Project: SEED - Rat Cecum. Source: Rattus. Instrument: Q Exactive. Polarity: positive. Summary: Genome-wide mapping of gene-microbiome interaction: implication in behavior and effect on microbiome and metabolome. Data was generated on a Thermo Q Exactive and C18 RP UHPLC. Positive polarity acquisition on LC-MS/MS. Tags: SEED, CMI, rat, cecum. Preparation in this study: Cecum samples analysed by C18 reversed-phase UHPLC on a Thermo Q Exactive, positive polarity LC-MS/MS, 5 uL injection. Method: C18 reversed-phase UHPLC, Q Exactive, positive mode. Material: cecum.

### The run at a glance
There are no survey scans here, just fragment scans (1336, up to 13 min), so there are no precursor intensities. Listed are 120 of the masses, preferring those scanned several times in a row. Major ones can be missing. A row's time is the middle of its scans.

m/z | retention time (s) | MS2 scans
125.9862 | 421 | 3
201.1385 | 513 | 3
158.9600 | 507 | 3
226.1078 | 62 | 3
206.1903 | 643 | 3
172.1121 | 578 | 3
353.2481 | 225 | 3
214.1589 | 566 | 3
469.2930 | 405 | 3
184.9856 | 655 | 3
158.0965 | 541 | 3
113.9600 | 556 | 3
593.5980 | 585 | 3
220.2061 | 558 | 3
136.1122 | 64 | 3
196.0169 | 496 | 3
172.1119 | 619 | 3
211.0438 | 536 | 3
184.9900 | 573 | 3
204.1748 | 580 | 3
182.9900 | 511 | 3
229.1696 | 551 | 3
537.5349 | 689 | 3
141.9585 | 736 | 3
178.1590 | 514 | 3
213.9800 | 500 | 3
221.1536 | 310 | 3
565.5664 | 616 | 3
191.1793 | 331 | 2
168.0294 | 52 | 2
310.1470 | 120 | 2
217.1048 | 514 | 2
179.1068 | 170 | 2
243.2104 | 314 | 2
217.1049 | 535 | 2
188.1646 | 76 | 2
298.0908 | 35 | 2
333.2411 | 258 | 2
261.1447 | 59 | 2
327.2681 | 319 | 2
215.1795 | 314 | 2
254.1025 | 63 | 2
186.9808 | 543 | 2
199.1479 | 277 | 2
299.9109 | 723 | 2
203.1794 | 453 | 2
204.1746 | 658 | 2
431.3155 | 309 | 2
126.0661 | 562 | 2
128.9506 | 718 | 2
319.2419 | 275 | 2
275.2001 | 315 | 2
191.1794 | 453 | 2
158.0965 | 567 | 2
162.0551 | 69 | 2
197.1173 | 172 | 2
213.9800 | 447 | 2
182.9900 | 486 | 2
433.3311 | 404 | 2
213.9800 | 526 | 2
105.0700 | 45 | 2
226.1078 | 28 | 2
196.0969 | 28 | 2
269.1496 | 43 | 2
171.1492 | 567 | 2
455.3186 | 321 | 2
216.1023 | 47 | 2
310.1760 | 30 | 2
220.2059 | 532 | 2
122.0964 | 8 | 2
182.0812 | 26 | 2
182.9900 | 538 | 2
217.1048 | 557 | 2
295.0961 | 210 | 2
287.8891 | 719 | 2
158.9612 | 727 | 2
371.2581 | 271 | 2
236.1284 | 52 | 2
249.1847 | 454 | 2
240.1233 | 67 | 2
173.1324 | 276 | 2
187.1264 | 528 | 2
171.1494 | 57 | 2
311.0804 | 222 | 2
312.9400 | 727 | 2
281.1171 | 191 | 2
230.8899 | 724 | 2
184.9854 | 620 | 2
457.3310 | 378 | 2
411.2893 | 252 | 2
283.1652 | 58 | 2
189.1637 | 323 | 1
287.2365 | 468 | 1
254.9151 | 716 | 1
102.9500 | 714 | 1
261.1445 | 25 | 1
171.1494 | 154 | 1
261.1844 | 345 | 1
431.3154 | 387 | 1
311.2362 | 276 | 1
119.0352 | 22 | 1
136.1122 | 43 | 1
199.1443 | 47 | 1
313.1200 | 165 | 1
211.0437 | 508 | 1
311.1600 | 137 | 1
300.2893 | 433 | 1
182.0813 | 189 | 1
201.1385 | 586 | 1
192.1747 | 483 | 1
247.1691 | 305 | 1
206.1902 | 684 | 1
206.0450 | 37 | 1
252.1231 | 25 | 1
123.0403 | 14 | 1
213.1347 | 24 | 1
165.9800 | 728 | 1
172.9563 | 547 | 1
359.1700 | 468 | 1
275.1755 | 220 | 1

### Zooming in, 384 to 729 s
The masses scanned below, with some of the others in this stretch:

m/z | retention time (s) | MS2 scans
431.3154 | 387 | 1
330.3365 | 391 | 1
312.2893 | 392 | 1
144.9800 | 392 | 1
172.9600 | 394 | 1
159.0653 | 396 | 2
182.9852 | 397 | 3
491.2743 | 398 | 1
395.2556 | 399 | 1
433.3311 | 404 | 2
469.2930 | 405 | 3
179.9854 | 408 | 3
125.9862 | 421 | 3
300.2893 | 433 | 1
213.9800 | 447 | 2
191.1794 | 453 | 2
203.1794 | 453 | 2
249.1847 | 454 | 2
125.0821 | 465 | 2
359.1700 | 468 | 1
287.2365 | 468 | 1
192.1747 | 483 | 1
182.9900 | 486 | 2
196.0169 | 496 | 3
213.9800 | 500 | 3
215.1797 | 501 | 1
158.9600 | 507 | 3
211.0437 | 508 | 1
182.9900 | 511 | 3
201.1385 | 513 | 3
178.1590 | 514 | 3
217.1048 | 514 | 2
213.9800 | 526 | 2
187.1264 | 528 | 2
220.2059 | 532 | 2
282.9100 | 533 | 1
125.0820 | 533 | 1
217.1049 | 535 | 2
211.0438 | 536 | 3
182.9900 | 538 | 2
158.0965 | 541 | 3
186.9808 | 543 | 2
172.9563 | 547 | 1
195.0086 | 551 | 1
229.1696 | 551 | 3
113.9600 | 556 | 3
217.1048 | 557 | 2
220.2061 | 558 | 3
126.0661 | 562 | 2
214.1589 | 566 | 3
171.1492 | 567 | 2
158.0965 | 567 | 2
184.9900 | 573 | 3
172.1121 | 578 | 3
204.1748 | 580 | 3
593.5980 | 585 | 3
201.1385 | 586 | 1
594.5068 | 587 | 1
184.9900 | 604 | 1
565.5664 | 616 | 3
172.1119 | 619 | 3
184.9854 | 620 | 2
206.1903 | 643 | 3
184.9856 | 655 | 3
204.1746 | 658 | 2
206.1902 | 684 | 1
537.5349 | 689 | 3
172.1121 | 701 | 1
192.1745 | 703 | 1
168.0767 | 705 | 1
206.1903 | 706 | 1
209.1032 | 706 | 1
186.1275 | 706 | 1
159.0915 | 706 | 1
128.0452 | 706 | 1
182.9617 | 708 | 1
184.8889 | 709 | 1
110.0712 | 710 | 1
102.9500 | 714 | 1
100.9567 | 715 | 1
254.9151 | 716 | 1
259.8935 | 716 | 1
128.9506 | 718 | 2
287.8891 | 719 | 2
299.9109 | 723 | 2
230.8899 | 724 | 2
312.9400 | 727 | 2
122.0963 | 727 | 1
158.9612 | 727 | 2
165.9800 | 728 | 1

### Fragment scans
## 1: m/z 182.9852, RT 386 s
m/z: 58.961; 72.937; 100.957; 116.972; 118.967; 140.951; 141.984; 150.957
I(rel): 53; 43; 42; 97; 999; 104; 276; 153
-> Reads as inorganic or metal-containing ion. Estimated probability 0.80.

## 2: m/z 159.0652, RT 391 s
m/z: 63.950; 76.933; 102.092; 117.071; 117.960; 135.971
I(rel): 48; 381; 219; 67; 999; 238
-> Reads as inorganic or metal-containing ion. Estimated probability 0.80.

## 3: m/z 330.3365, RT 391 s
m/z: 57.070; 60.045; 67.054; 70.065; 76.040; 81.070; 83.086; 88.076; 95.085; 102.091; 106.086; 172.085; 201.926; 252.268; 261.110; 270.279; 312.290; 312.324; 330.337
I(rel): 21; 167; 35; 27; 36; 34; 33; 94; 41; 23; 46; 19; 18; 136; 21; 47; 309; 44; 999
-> Composition C20H44NO2+; not identified further. Estimated probability 0.95.
Peaks:
  57.070 C4H9+
  60.045 C2H6NO+
  67.054 C5H7+
  70.065 C4H8N+
  76.040 C2H6NO2+
  81.070 C6H9+
  83.086 C6H11+
  88.076 C4H10NO+
  95.085 C7H11+
  102.091 C5H12NO+
  106.086 C4H12NO2+
  252.268 C17H34N+
  270.279 C17H36NO+ (C3H8O lost)
  330.337 precursor

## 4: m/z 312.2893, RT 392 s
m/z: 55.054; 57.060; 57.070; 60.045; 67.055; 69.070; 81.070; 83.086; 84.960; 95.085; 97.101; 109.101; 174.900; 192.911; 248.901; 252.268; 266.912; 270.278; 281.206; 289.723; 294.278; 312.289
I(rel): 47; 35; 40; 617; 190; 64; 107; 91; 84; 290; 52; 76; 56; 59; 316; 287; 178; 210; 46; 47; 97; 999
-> A weak lead: Cer 19:0;O2, C19H39NO3, [M+H-H2O]+. Estimated probability 0.52.
Peaks:
  55.054 C4H7+
  57.070 C4H9+
  60.045 C2H6NO+
  67.055 C5H7+
  69.070 C5H9+
  81.070 C6H9+
  83.086 C6H11+
  95.085 C7H11+
  97.101 C7H13+
  109.101 C8H13+
  252.268 C17H34N+ (C2H4O2 lost)
  312.289 precursor

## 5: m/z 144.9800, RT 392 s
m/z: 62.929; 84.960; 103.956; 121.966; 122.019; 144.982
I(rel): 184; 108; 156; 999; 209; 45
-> Reads as inorganic or metal-containing ion. Estimated probability 0.80.

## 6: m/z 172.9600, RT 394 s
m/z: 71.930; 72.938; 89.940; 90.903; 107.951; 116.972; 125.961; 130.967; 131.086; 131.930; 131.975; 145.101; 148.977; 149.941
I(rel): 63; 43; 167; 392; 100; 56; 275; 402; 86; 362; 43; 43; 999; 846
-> Reads as inorganic or metal-containing ion. Estimated probability 0.80.

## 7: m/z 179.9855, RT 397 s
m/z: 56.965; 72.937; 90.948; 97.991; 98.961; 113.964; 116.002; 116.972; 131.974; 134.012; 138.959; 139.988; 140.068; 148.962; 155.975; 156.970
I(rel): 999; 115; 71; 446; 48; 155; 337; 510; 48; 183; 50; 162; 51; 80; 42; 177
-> Reads as inorganic or metal-containing ion. Estimated probability 0.80.

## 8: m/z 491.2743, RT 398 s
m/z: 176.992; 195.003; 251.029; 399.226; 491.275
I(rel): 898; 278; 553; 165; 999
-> Probably LPG O-16:1, C22H45O8P, as [M+Na]+. Estimated probability 0.70.
Peaks:
  176.992 C3H7NaO5P+
  195.003 C3H9NaO6P+
  251.029 C6H13NaO7P+
  399.226 C19H37NaO5P+ (C3H8O3 lost)
  491.275 precursor

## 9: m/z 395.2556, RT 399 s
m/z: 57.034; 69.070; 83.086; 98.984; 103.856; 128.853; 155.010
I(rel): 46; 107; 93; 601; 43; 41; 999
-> A weak lead: LPA O-16:1, C19H39O6P, [M+H]+. Estimated probability 0.54.
Peaks:
  57.034 C3H5O+
  69.070 C5H9+
  83.086 C6H11+
  98.984 H4O4P+
  155.010 C3H8O5P+

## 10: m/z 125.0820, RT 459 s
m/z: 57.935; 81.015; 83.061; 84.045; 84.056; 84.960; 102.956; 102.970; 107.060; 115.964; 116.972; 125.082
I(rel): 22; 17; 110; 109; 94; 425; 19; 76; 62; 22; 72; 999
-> Likely formula C5H8N4 ([M+H]+, ion C5H9N4+).

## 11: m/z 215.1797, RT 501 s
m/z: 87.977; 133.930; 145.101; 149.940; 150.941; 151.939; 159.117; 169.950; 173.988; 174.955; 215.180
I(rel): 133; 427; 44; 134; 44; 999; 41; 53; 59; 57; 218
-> Composition C16H23+; not identified further. This scan alone may not settle the call. Some main peaks are unassigned, so the spectrum may be mixed.

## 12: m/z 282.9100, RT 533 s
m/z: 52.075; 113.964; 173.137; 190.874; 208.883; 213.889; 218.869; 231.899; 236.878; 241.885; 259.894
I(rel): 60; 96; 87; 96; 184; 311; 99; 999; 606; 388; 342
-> Reads as inorganic or metal-containing ion. Estimated probability 0.80.

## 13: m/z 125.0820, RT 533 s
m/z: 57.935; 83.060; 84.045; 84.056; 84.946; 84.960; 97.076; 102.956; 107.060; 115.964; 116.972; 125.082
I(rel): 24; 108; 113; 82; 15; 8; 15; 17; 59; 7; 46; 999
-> Best ion formula, uncertain: C5H9N4+.

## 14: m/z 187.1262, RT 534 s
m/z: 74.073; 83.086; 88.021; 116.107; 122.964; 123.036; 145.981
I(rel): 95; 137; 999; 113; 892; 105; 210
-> Low-mass fragments fit 83.086 C6H11+.

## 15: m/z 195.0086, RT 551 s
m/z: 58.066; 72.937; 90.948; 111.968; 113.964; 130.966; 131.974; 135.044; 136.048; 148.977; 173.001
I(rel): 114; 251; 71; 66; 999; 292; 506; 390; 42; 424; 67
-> Reads as inorganic or metal-containing ion. Estimated probability 0.80.

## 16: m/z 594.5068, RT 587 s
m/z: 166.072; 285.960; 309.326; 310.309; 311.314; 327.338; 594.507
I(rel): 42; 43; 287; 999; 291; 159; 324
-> Composition C34H69NNaO5+; not identified further. Another ion of the same compound would help confirm this.

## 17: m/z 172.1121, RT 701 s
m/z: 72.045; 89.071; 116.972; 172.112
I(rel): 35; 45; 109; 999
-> Best ion formula, uncertain: C12H14N+. This scan alone may not settle the call.

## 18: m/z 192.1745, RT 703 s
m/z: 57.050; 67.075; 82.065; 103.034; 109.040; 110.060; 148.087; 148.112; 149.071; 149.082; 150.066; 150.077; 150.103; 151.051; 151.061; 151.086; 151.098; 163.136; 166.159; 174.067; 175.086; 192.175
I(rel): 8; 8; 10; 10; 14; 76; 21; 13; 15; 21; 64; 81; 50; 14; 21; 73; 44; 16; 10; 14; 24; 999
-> Composition C13H22N+; not identified further. This scan alone may not settle the call.

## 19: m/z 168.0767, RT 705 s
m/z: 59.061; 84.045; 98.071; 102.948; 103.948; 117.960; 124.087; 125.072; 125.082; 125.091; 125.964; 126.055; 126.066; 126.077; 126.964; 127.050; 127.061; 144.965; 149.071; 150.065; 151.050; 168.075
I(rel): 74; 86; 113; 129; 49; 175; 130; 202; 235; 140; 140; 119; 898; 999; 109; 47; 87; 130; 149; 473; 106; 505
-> Likely formula C7H9N3O2 ([M+H]+, ion C7H10N3O2+).

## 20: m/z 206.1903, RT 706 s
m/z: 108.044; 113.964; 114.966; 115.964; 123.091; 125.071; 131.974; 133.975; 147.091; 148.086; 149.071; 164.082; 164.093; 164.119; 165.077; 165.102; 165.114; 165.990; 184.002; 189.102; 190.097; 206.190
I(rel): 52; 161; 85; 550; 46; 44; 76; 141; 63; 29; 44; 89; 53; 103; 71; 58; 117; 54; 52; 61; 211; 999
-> Unassigned.

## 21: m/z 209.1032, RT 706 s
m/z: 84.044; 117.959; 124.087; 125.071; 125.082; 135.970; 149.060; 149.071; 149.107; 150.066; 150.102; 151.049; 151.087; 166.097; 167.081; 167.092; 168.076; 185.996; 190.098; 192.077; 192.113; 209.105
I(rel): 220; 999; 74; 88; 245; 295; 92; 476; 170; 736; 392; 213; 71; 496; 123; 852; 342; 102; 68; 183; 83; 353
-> Composition C9H13N4O2+; not identified further. Estimated probability 0.99.
Peaks:
  84.044 C4H6NO+ (C5H7N3O lost)
  124.087 C6H10N3+ (C3H3NO2 lost)
  125.071 C6H9N2O+ (C3H4N2O lost)
  125.082 C5H9N4+ (C4H4O2 lost)
  149.071 C8H9N2O+ (CH4N2O lost)
  150.066 C7H8N3O+ (C2H5NO lost)
  150.102 C8H12N3+ (CHNO2 lost)
  151.087 C8H11N2O+ (CH2N2O lost)
  166.097 C8H12N3O+ (HNCO lost)
  167.081 C8H11N2O2+ (CH2N2 lost)
  167.092 C7H11N4O+ (C2H2O lost)
  168.076 C7H10N3O2+ (C2H3N lost)
  192.077 C9H10N3O2+ (NH3 lost)
  209.105 precursor

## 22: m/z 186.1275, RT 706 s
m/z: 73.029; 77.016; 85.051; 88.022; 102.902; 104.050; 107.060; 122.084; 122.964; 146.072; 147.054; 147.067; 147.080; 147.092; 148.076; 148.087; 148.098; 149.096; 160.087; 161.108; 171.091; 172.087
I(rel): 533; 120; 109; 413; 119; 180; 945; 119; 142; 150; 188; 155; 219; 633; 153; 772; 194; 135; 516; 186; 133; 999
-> Best ion formula, uncertain: C13H16N+. May be an in-source fragment. Some main peaks are unassigned, so the spectrum may be mixed.

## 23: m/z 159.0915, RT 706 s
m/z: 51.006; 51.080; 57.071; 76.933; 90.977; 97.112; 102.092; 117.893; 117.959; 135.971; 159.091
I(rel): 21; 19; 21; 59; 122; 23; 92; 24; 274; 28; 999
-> Reads as inorganic or metal-containing ion. Estimated probability 0.80.

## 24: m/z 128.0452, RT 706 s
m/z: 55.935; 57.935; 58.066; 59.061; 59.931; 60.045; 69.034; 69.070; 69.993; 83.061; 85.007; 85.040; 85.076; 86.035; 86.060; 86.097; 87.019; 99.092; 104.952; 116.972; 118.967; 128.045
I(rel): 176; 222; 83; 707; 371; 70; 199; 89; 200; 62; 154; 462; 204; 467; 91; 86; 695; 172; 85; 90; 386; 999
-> Best ion formula, uncertain: C4H6N3O2+.

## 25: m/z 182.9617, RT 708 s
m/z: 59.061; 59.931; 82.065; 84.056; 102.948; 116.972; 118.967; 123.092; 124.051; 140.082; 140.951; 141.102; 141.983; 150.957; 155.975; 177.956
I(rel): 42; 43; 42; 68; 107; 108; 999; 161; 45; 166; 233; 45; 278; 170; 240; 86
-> Reads as inorganic or metal-containing ion. This scan alone may not settle the call. Estimated probability 0.78.

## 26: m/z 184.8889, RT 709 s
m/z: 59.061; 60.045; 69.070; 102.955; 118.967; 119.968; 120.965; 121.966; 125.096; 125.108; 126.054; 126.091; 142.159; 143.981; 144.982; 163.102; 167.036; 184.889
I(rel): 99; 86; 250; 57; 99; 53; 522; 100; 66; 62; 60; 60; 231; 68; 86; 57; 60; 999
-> Reads as inorganic or metal-containing ion. This scan alone may not settle the call. Estimated probability 0.78.

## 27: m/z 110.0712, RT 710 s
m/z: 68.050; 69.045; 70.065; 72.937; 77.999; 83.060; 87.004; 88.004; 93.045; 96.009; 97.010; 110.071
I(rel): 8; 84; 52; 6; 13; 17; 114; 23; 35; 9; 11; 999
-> Composition C5H8N3+; not identified further. Estimated probability 1.00.
Peaks:
  68.050 C4H6N+ (CH2N2 lost)
  69.045 C3H5N2+ (C2H3N lost)
  70.065 C4H8N+ (CN2 lost)
  83.060 C4H7N2+ (HCN lost)
  93.045 C5H5N2+ (NH3 lost)
  110.071 precursor

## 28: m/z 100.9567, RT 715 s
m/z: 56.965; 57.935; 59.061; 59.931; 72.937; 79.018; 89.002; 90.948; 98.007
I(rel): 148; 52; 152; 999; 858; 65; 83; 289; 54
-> Reads as inorganic or metal-containing ion. Estimated probability 0.80.

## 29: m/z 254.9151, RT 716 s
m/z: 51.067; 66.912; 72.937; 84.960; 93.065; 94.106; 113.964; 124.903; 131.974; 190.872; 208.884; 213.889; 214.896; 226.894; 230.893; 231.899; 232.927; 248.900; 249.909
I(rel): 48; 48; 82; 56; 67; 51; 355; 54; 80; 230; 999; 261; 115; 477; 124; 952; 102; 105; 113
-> Reads as inorganic or metal-containing ion. Estimated probability 0.80.

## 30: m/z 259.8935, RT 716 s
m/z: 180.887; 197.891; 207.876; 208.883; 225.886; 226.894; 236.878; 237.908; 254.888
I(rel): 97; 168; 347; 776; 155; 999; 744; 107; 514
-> Reads as inorganic or metal-containing ion. Estimated probability 0.80.

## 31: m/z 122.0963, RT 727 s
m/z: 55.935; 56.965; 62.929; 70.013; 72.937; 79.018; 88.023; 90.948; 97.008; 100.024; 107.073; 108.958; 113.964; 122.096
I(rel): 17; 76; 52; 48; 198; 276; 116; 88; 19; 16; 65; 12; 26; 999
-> Best ion formula, uncertain: C8H12N+. This spectrum alone may not be enough to confirm it.

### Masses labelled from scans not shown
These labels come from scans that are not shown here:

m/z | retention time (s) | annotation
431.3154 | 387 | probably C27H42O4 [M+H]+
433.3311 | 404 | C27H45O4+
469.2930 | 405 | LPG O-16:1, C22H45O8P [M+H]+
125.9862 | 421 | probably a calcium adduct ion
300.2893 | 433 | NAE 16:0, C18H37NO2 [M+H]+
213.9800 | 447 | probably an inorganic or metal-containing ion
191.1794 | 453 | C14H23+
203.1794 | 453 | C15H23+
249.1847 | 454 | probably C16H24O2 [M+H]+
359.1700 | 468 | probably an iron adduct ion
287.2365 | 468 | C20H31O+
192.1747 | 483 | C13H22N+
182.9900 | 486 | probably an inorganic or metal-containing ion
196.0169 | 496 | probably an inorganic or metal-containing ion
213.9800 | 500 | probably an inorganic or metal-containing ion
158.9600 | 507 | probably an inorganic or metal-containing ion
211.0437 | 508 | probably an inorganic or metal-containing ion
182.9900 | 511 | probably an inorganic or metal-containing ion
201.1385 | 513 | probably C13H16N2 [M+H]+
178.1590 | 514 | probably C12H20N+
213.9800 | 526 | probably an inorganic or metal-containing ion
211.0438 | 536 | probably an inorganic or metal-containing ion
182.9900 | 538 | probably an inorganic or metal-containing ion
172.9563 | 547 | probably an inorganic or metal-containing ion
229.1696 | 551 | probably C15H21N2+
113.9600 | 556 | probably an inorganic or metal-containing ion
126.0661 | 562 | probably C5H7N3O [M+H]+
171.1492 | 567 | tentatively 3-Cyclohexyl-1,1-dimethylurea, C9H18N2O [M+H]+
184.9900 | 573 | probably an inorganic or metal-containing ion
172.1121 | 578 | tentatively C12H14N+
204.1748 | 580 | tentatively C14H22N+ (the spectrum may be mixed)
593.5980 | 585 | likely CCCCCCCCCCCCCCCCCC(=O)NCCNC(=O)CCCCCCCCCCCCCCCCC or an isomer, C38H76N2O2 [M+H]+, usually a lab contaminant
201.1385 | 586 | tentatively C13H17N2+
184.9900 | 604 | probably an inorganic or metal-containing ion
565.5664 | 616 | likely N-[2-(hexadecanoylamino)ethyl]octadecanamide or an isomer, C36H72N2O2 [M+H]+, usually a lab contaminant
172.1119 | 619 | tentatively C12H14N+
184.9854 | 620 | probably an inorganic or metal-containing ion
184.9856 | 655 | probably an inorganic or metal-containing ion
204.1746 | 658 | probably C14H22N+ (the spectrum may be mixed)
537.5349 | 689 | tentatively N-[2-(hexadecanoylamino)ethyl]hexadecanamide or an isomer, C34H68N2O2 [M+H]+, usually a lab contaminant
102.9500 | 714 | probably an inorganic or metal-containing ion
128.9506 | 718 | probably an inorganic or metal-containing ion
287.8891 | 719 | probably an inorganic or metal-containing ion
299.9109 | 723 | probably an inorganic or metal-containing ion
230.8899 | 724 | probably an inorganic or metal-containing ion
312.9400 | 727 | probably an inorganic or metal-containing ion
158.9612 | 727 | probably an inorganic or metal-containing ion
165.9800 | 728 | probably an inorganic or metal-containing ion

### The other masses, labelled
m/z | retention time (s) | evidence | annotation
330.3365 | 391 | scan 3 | C20H44NO2+
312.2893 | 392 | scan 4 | tentatively Cer 19:0;O2, C19H39NO3 [M+H-H2O]+
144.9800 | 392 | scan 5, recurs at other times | probably an inorganic or metal-containing ion (perhaps background, or a peak's tail)
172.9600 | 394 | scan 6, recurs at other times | probably an inorganic or metal-containing ion (perhaps background, or a peak's tail)
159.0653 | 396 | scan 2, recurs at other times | probably an inorganic or metal-containing ion (perhaps background, or a peak's tail)
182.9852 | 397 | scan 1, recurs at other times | probably an inorganic or metal-containing ion (perhaps background, or a peak's tail)
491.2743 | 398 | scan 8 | likely LPG O-16:1, C22H45O8P [M+Na]+
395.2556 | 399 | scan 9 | tentatively LPA O-16:1, C19H39O6P [M+H]+
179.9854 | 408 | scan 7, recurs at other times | probably an inorganic or metal-containing ion (perhaps background, or a peak's tail)
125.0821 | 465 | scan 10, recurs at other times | probably C5H8N4 [M+H]+ (perhaps background, or a peak's tail)
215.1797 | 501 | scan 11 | probably C16H23+ (the spectrum may be mixed)
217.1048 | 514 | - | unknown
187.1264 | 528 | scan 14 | unknown
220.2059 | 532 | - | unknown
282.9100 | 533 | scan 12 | probably an inorganic or metal-containing ion
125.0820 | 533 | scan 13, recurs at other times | tentatively C5H9N4+ (perhaps background, or a peak's tail)
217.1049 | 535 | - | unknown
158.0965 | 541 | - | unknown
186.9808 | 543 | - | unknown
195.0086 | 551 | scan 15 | probably an inorganic or metal-containing ion
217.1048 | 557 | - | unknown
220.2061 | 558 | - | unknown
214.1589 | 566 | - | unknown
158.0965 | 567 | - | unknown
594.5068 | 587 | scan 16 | probably C34H69NNaO5+
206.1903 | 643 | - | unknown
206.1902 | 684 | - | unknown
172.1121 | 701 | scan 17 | tentatively C12H14N+
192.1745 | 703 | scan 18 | probably C13H22N+
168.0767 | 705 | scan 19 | probably C7H9N3O2 [M+H]+
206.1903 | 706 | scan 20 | unknown
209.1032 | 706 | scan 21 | C9H13N4O2+
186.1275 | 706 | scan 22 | tentatively C13H16N+ (the spectrum may be mixed)
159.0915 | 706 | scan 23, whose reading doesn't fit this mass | unknown
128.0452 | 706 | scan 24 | tentatively C4H6N3O2+
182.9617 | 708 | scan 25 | probably an inorganic or metal-containing ion
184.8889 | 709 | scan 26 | probably an inorganic or metal-containing ion
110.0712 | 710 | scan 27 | C5H8N3+
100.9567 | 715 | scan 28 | probably an inorganic or metal-containing ion
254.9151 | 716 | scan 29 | probably an inorganic or metal-containing ion
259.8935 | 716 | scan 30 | probably an inorganic or metal-containing ion
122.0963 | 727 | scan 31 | tentatively C8H12N+